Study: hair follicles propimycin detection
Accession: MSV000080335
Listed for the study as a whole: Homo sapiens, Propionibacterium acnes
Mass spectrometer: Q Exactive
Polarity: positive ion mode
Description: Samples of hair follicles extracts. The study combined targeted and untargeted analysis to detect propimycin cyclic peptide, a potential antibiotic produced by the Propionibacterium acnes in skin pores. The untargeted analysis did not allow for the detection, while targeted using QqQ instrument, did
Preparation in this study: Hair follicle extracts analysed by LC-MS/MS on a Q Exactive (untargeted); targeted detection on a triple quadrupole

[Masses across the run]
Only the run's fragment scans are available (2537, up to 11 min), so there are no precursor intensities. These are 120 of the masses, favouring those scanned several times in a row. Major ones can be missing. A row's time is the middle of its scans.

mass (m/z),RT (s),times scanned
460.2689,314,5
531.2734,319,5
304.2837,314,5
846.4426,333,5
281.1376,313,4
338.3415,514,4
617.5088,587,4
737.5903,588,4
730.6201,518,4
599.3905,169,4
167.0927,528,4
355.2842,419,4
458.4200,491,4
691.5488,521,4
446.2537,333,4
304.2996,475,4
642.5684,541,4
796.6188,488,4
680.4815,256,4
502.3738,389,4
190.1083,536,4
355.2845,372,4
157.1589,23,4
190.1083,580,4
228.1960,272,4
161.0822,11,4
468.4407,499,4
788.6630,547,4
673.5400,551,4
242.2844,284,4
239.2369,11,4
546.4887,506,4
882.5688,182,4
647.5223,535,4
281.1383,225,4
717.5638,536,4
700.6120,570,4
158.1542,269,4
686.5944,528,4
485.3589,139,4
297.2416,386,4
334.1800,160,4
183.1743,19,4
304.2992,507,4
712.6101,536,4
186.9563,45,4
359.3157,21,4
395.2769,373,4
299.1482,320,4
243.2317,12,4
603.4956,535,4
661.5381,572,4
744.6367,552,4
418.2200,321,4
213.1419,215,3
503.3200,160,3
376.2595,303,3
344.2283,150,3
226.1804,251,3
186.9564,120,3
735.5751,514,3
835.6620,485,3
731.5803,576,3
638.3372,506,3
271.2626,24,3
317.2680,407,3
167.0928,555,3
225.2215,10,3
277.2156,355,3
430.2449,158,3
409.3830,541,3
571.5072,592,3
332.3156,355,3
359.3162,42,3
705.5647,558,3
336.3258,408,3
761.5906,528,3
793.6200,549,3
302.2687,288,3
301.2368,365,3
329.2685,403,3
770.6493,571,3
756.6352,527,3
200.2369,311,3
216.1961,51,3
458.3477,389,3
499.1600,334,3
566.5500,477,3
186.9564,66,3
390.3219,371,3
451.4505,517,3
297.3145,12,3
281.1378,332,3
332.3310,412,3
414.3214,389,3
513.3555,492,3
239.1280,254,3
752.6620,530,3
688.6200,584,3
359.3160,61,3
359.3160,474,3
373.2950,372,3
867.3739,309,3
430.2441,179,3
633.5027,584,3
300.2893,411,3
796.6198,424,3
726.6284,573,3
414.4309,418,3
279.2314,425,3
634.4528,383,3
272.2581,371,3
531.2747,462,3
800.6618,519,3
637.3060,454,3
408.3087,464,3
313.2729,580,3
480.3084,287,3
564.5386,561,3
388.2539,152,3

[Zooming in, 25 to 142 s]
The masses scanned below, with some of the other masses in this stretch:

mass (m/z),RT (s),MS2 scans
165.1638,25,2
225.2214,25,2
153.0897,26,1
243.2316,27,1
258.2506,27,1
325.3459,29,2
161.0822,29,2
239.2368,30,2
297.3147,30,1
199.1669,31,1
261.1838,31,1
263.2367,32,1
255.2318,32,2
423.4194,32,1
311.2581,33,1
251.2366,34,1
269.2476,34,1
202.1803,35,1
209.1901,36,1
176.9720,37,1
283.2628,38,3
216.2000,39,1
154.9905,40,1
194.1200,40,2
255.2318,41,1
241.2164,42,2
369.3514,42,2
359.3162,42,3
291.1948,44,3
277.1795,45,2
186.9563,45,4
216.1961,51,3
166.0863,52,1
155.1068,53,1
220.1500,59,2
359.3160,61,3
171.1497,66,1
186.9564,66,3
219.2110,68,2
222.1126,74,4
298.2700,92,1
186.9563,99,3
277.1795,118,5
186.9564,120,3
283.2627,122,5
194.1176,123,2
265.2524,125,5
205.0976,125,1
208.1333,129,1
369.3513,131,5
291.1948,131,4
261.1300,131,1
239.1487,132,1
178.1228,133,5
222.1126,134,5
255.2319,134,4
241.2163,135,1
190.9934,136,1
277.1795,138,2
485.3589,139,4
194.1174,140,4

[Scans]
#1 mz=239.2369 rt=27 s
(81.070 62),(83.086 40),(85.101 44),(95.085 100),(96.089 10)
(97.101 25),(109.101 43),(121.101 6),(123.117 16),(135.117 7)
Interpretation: The ion is C16H31O+. Likely class: Fatty Acyls.
Peaks:
- 81.070 C6H9+
- 83.086 C6H11+
- 85.101 C6H13+
- 95.085 C7H11+
- 97.101 C7H13+
- 109.101 C8H13+

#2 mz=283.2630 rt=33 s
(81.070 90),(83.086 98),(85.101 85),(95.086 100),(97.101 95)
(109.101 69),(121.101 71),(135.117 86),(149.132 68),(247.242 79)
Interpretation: Tentative: FA 18:1 (C18H34O2, [M+H]+). (fatty acid).
Peaks:
- 95.086 C7H11+
- 97.101 C7H13+
- 109.101 C8H13+
- 149.132 C11H17+
- 247.242 C18H31+ (2 H2O lost)

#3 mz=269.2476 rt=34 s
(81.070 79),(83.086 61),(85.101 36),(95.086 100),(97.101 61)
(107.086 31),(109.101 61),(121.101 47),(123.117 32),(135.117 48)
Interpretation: Likely formula C17H32O2 ([M+H]+, ion C17H33O2+).
Peaks:
- 81.070 C6H9+
- 83.086 C6H11+
- 85.101 C6H13+
- 95.086 C7H11+
- 97.101 C7H13+
- 107.086 C8H11+
- 109.101 C8H13+

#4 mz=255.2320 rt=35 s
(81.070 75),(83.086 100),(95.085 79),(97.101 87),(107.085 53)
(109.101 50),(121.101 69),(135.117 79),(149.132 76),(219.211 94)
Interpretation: The ion is C16H31O2+. Likely class: Fatty Acyls.
Peaks:
- 81.070 C6H9+
- 83.086 C6H11+
- 95.085 C7H11+
- 97.101 C7H13+
- 107.085 C8H11+
- 109.101 C8H13+
- 219.211 C16H27+ (2 H2O lost)

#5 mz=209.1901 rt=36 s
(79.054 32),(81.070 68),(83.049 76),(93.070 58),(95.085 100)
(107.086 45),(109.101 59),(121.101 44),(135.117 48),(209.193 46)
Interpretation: The ion is best explained as C14H25O+.
Peaks:
- 79.054 C6H7+
- 81.070 C6H9+
- 83.049 C5H7O+
- 93.070 C7H9+
- 95.085 C7H11+
- 107.086 C8H11+
- 109.101 C8H13+

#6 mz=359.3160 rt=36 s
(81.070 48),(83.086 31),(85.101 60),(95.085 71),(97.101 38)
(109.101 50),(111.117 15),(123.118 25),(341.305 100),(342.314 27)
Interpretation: Level 3: C21H42O4 | [M+H]+ | MG 18:0 or isomer. The spectrum gives chain length, not branching or attachment site. Belongs to monoacylglycerol.
Peaks:
- 81.070 C6H9+
- 83.086 C6H11+
- 85.101 C6H13+
- 95.085 C7H11+
- 97.101 C7H13+
- 109.101 C8H13+
- 111.117 C8H15+
- 341.305 C21H41O3+ (H2O lost)

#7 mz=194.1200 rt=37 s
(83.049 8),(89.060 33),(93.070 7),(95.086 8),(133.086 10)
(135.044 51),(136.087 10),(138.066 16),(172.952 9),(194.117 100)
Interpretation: The ion is C11H16NO2+.
Peaks:
- 83.049 C5H7O+
- 93.070 C7H9+
- 95.086 C7H11+ (C4H5NO2 lost)
- 135.044 C8H7O2+ (C3H9N lost)
- 194.117 C11H16NO2+ (precursor)

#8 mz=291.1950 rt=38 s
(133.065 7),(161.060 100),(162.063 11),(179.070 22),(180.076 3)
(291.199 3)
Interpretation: [M+H]+, C18H26O3, CCCCC(CC)COC(=O)C=Cc1ccc(OC)cc1, Octinoxate [level 2]. Compound class: Phenylpropanoids and polyketides > Cinnamic acids and derivatives.
Peaks:
- 133.065 C9H9O+ (*C=Cc1ccc(OC)cc1)
- 161.060 C10H9O2+ (*C(=O)C=Cc1ccc(OC)cc1)
- 179.070 C10H11O3+ (*OC(=O)C=Cc1ccc(OC)cc1)
- 291.199 C18H27O3+ (precursor)

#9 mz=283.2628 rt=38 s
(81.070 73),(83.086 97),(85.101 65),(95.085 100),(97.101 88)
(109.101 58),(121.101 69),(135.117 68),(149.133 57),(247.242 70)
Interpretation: C18H34O2, [M+H]+: FA 18:1 or an isomer (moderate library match). Belongs to fatty acid.
Peaks:
- 95.085 C7H11+
- 97.101 C7H13+
- 109.101 C8H13+
- 149.133 C11H17+
- 247.242 C18H31+ (2 H2O lost)

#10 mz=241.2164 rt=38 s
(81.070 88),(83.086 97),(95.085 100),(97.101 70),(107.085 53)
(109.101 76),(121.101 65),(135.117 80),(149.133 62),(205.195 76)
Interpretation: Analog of Lactobacillic acid (CCCCCCC1CC1CCCCCCCCCC(=O)O); mass difference -56.0626, -C4H8. Ion C15H29O2+, neutral C15H28O2.
Peaks:
- 81.070 C6H9+
- 83.086 C6H11+
- 95.085 C7H11+
- 97.101 C7H13+
- 107.085 C8H11+
- 109.101 C8H13+
- 205.195 C15H25+ (2 H2O lost)

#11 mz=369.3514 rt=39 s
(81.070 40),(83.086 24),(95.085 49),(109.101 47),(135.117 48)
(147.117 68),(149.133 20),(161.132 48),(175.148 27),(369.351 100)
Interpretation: The ion is C27H45+. Likely class: Steroids and steroid derivatives.
Peaks:
- 81.070 C6H9+
- 83.086 C6H11+
- 95.085 C7H11+
- 109.101 C8H13+
- 147.117 C11H15+
- 149.133 C11H17+
- 161.132 C12H17+
- 175.148 C13H19+
- 369.351 C27H45+ (precursor)

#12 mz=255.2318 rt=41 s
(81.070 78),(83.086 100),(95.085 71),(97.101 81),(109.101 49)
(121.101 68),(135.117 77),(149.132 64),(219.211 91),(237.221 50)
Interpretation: The ion is C16H31O2+. Likely class: Fatty Acyls.
Peaks:
- 81.070 C6H9+
- 83.086 C6H11+
- 95.085 C7H11+
- 97.101 C7H13+
- 109.101 C8H13+
- 219.211 C16H27+ (2 H2O lost)
- 237.221 C16H29O+ (H2O lost)

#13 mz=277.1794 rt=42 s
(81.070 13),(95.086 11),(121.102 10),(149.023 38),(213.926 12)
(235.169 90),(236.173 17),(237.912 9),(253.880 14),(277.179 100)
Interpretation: The ion is C17H25O3+.
Peaks:
- 81.070 C6H9+
- 95.086 C7H11+
- 149.023 C8H5O3+
- 235.169 C15H23O2+ (C2H2O lost)
- 277.179 C17H25O3+ (precursor)

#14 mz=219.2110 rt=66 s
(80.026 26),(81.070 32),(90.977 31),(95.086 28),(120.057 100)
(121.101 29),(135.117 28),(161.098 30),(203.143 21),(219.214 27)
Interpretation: Ion formula probably C16H27+.

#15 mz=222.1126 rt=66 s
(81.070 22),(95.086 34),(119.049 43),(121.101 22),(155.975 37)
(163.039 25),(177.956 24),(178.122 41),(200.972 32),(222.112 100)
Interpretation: Ion formula probably C12H16NO3+.
Peaks:
- 81.070 C6H9+
- 95.086 C7H11+
- 119.049 C8H7O+
- 163.039 C9H7O3+ (C3H9N lost)
- 178.122 C11H16NO+ (CO2 lost)
- 222.112 C12H16NO3+ (precursor)

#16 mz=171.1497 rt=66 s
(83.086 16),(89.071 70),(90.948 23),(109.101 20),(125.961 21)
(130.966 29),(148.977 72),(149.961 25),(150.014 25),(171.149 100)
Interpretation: Ion formula probably C9H19N2O+. Much of the strong signal is not assigned to this ion.

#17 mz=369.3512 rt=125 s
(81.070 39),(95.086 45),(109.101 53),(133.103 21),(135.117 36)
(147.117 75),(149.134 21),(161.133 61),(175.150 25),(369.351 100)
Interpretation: The ion is C27H45+. Likely class: Steroids and steroid derivatives.
Peaks:
- 81.070 C6H9+
- 95.086 C7H11+
- 109.101 C8H13+
- 147.117 C11H15+
- 161.133 C12H17+
- 369.351 C27H45+ (precursor)

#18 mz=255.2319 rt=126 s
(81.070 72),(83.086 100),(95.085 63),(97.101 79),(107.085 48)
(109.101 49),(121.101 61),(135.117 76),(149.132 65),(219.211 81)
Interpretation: The ion is C16H31O2+. Likely class: Fatty Acyls.
Peaks:
- 81.070 C6H9+
- 83.086 C6H11+
- 95.085 C7H11+
- 97.101 C7H13+
- 107.085 C8H11+
- 109.101 C8H13+
- 219.211 C16H27+ (2 H2O lost)

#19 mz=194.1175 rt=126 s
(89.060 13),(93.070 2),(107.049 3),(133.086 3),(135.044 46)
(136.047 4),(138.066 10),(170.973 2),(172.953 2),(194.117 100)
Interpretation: The ion is C11H16NO2+.
Peaks:
- 107.049 C7H7O+ (C4H9NO lost)
- 135.044 C8H7O2+ (C3H9N lost)
- 194.117 C11H16NO2+ (precursor)

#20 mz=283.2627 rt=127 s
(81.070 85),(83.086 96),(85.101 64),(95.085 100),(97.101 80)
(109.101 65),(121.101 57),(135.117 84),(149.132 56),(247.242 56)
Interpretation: The ion is C18H35O2+.
Peaks:
- 81.070 C6H9+
- 83.086 C6H11+
- 85.101 C6H13+
- 95.085 C7H11+
- 97.101 C7H13+
- 109.101 C8H13+
- 149.132 C11H17+
- 247.242 C18H31+ (2 H2O lost)

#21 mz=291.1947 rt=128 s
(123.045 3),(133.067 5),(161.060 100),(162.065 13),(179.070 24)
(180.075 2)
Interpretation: Octinoxate, C18H26O3, [M+H]+, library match (level 2). SMILES c1cc(C=CC(=O)OCC(CC)CCCC)ccc1OC No standard was run, so an isomer is possible. Compound class: Cinnamic acids and derivatives.
Peaks:
- 161.060 C10H9O2+ (*C(=O)C=Cc1ccc(OC)cc1)
- 179.070 C10H11O3+ (*OC(=O)C=Cc1ccc(OC)cc1)

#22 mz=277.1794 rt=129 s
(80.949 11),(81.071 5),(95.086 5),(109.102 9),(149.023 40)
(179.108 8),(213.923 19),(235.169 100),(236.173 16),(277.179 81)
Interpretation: The ion is C17H25O3+.
Peaks:
- 81.071 C6H9+
- 95.086 C7H11+
- 149.023 C8H5O3+
- 235.169 C15H23O2+ (C2H2O lost)
- 277.179 C17H25O3+ (precursor)

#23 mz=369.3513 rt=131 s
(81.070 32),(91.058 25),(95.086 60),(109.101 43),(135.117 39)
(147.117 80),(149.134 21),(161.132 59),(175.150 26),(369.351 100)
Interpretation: The ion is C27H45+. Likely class: Steroids and steroid derivatives.
Peaks:
- 81.070 C6H9+
- 95.086 C7H11+
- 109.101 C8H13+
- 147.117 C11H15+
- 161.132 C12H17+
- 369.351 C27H45+ (precursor)

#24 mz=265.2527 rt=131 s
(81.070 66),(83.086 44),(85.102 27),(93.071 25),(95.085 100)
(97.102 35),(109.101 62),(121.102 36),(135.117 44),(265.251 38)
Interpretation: The ion is C18H33O+.
Peaks:
- 81.070 C6H9+
- 83.086 C6H11+
- 85.102 C6H13+
- 93.071 C7H9+
- 95.085 C7H11+
- 97.102 C7H13+
- 109.101 C8H13+
- 265.251 C18H33O+ (precursor)

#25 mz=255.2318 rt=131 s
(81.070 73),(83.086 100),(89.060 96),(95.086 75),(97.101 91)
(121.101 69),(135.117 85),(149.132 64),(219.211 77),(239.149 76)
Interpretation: The ion is C16H31O2+.
Peaks:
- 81.070 C6H9+
- 83.086 C6H11+
- 95.086 C7H11+
- 97.101 C7H13+
- 219.211 C16H27+ (2 H2O lost)

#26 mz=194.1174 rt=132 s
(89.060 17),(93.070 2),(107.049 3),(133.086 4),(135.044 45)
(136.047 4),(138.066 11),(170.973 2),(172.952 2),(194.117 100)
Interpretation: The ion is C11H16NO2+.
Peaks:
- 93.070 C7H9+
- 107.049 C7H7O+ (C4H9NO lost)
- 135.044 C8H7O2+ (C3H9N lost)
- 194.117 C11H16NO2+ (precursor)

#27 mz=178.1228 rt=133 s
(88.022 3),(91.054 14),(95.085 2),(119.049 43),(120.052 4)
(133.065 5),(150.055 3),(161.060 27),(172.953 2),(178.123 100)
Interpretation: The ion is C11H16NO+.
Peaks:
- 91.054 C7H7+ (C4H9NO lost)
- 119.049 C8H7O+ (C3H9N lost)
- 133.065 C9H9O+ (C2H7N lost)
- 178.123 C11H16NO+ (precursor)

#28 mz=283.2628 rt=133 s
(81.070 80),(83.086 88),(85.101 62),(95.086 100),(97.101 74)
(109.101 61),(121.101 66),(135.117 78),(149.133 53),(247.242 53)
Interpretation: The ion is C18H35O2+.
Peaks:
- 81.070 C6H9+
- 83.086 C6H11+
- 85.101 C6H13+
- 95.086 C7H11+
- 97.101 C7H13+
- 109.101 C8H13+
- 149.133 C11H17+
- 247.242 C18H31+ (2 H2O lost)

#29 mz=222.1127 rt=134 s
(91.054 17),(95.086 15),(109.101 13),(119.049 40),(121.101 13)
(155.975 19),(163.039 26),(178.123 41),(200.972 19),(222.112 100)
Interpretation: The ion is C12H16NO3+.
Peaks:
- 91.054 C7H7+
- 95.086 C7H11+
- 109.101 C8H13+
- 119.049 C8H7O+
- 163.039 C9H7O3+ (C3H9N lost)
- 178.123 C11H16NO+ (CO2 lost)
- 222.112 C12H16NO3+ (precursor)

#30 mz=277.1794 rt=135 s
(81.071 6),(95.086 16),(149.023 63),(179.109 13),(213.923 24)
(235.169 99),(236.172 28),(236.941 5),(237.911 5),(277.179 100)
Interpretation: The ion is C17H25O3+.
Peaks:
- 81.071 C6H9+
- 95.086 C7H11+
- 149.023 C8H5O3+
- 235.169 C15H23O2+ (C2H2O lost)
- 277.179 C17H25O3+ (precursor)

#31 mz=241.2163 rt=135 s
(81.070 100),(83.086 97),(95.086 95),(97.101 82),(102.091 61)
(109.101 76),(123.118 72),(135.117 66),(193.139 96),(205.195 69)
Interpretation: Likely formula C15H28O2 ([M+H]+, ion C15H29O2+).
Peaks:
- 81.070 C6H9+
- 83.086 C6H11+
- 95.086 C7H11+
- 97.101 C7H13+
- 109.101 C8H13+
- 205.195 C15H25+ (2 H2O lost)

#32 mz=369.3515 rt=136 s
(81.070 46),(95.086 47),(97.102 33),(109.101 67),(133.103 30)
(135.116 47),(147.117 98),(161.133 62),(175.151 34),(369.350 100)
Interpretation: The ion is C27H45+. Likely class: Steroids and steroid derivatives.
Peaks:
- 81.070 C6H9+
- 95.086 C7H11+
- 97.102 C7H13+
- 109.101 C8H13+
- 147.117 C11H15+
- 161.133 C12H17+
- 369.350 C27H45+ (precursor)

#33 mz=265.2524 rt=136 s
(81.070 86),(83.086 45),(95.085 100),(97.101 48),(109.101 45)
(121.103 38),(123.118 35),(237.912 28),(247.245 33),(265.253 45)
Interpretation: The ion is C18H33O+. Likely class: Fatty Acyls.
Peaks:
- 81.070 C6H9+
- 83.086 C6H11+
- 95.085 C7H11+
- 97.101 C7H13+
- 109.101 C8H13+
- 265.253 C18H33O+ (precursor)

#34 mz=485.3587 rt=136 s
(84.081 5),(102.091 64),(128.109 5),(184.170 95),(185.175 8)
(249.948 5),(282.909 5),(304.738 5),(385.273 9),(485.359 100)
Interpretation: Likely formula C26H48N2O6 ([M+H]+, ion C26H49N2O6+).
Peaks:
- 84.081 C5H10N+
- 102.091 C5H12NO+
- 184.170 C11H22NO+
- 385.273 C25H37O3+
- 485.359 C26H49N2O6+ (precursor)
Ranked candidates for C26H48N2O6 [M+H]+:
- 0.49 CC1(C)CC(OC(=O)CCC(=O)OC2CC(C)(C)N(CCO)C(C)(C)C2)CC(C)(C)N1CCO
- 0.05 CCON1C(C)(C)CC(OC(=O)CCC(=O)OC2CC(C)(C)N(OCC)C(C)(C)C2)CC1(C)C
- 0.46 not listed

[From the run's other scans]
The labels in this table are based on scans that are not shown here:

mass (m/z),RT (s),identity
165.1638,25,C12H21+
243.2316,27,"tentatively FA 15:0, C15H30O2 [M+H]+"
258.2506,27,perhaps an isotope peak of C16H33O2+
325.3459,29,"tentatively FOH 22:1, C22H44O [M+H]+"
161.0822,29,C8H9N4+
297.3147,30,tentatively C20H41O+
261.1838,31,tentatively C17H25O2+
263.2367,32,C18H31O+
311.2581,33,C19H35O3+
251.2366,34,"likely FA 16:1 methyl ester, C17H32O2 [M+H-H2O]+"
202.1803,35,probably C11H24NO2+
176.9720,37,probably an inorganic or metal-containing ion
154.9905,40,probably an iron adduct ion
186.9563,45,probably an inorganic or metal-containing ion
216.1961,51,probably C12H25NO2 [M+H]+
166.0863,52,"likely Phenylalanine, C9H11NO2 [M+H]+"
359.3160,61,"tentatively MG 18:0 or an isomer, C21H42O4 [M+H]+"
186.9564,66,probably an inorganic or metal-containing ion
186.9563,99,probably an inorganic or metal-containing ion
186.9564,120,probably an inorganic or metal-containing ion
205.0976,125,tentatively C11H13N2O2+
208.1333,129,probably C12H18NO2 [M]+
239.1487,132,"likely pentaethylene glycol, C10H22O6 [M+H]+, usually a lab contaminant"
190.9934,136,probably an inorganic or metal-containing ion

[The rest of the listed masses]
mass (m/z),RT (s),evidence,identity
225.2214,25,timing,probably [M+H-H2O]+ of the molecule that gives 243.2316 (tentatively FA 15:0)
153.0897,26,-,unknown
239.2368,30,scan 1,C16H31O+
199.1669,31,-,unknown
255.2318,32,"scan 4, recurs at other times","C16H31O2+ (perhaps background, or a peak's tail)"
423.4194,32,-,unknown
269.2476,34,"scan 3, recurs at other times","probably C17H32O2 [M+H]+ (perhaps background, or a peak's tail)"
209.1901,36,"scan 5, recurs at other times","C14H25O+ (perhaps background, or a peak's tail)"
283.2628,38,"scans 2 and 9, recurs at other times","tentatively FA 18:1 or an isomer, C18H34O2 [M+H]+ (perhaps background, or a peak's tail)"
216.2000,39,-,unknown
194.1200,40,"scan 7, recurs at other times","C11H16NO2+ (perhaps background, or a peak's tail)"
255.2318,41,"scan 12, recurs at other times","C16H31O2+ (perhaps background, or a peak's tail)"
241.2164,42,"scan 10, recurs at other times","C15H29O2+ (perhaps background, or a peak's tail)"
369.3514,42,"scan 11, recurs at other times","C27H45+ (perhaps background, or a peak's tail)"
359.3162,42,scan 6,"tentatively MG 18:0 or an isomer, C21H42O4 [M+H]+"
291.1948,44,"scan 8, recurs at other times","putatively Octinoxate, C18H26O3 [M+H]+, usually a lab contaminant (perhaps background, or a peak's tail)"
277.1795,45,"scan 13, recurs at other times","C17H25O3+ (perhaps background, or a peak's tail)"
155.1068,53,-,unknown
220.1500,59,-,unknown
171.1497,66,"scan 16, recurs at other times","tentatively C9H19N2O+ (the spectrum may be mixed) (perhaps background, or a peak's tail)"
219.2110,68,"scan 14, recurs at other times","tentatively C16H27+ (perhaps background, or a peak's tail)"
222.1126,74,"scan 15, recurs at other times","tentatively C12H16NO3+ (perhaps background, or a peak's tail)"
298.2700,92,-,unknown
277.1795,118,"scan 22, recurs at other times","C17H25O3+ (perhaps background, or a peak's tail)"
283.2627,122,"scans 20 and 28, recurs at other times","C18H35O2+ (perhaps background, or a peak's tail)"
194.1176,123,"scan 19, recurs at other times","C11H16NO2+ (perhaps background, or a peak's tail)"
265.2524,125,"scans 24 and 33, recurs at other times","C18H33O+ (perhaps background, or a peak's tail)"
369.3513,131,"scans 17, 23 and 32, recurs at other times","C27H45+ (perhaps background, or a peak's tail)"
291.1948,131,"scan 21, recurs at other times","putatively Octinoxate, C18H26O3 [M+H]+, usually a lab contaminant (perhaps background, or a peak's tail)"
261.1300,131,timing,"probably [M+Na]+ of the molecule that gives 239.1487 (likely pentaethylene glycol), usually a lab contaminant"
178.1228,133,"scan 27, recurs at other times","C11H16NO+ (perhaps background, or a peak's tail)"
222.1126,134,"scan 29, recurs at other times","C12H16NO3+ (perhaps background, or a peak's tail)"
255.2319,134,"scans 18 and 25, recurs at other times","C16H31O2+ (perhaps background, or a peak's tail)"
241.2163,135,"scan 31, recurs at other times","probably C15H28O2 [M+H]+ (perhaps background, or a peak's tail)"
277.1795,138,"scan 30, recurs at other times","C17H25O3+ (perhaps background, or a peak's tail)"
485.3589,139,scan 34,probably C26H48N2O6 [M+H]+
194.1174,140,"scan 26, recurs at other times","C11H16NO2+ (perhaps background, or a peak's tail)"

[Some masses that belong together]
- At 27 s, 2 masses probably come from one molecule, tentatively FA 15:0 (C15H30O2): 243.2316 [M+H]+ and 225.2214 [M+H-H2O]+.
- At 132 s, 2 masses probably come from one molecule, likely pentaethylene glycol (C10H22O6), usually a lab contaminant: 239.1487 [M+H]+ and 261.1300 [M+Na]+.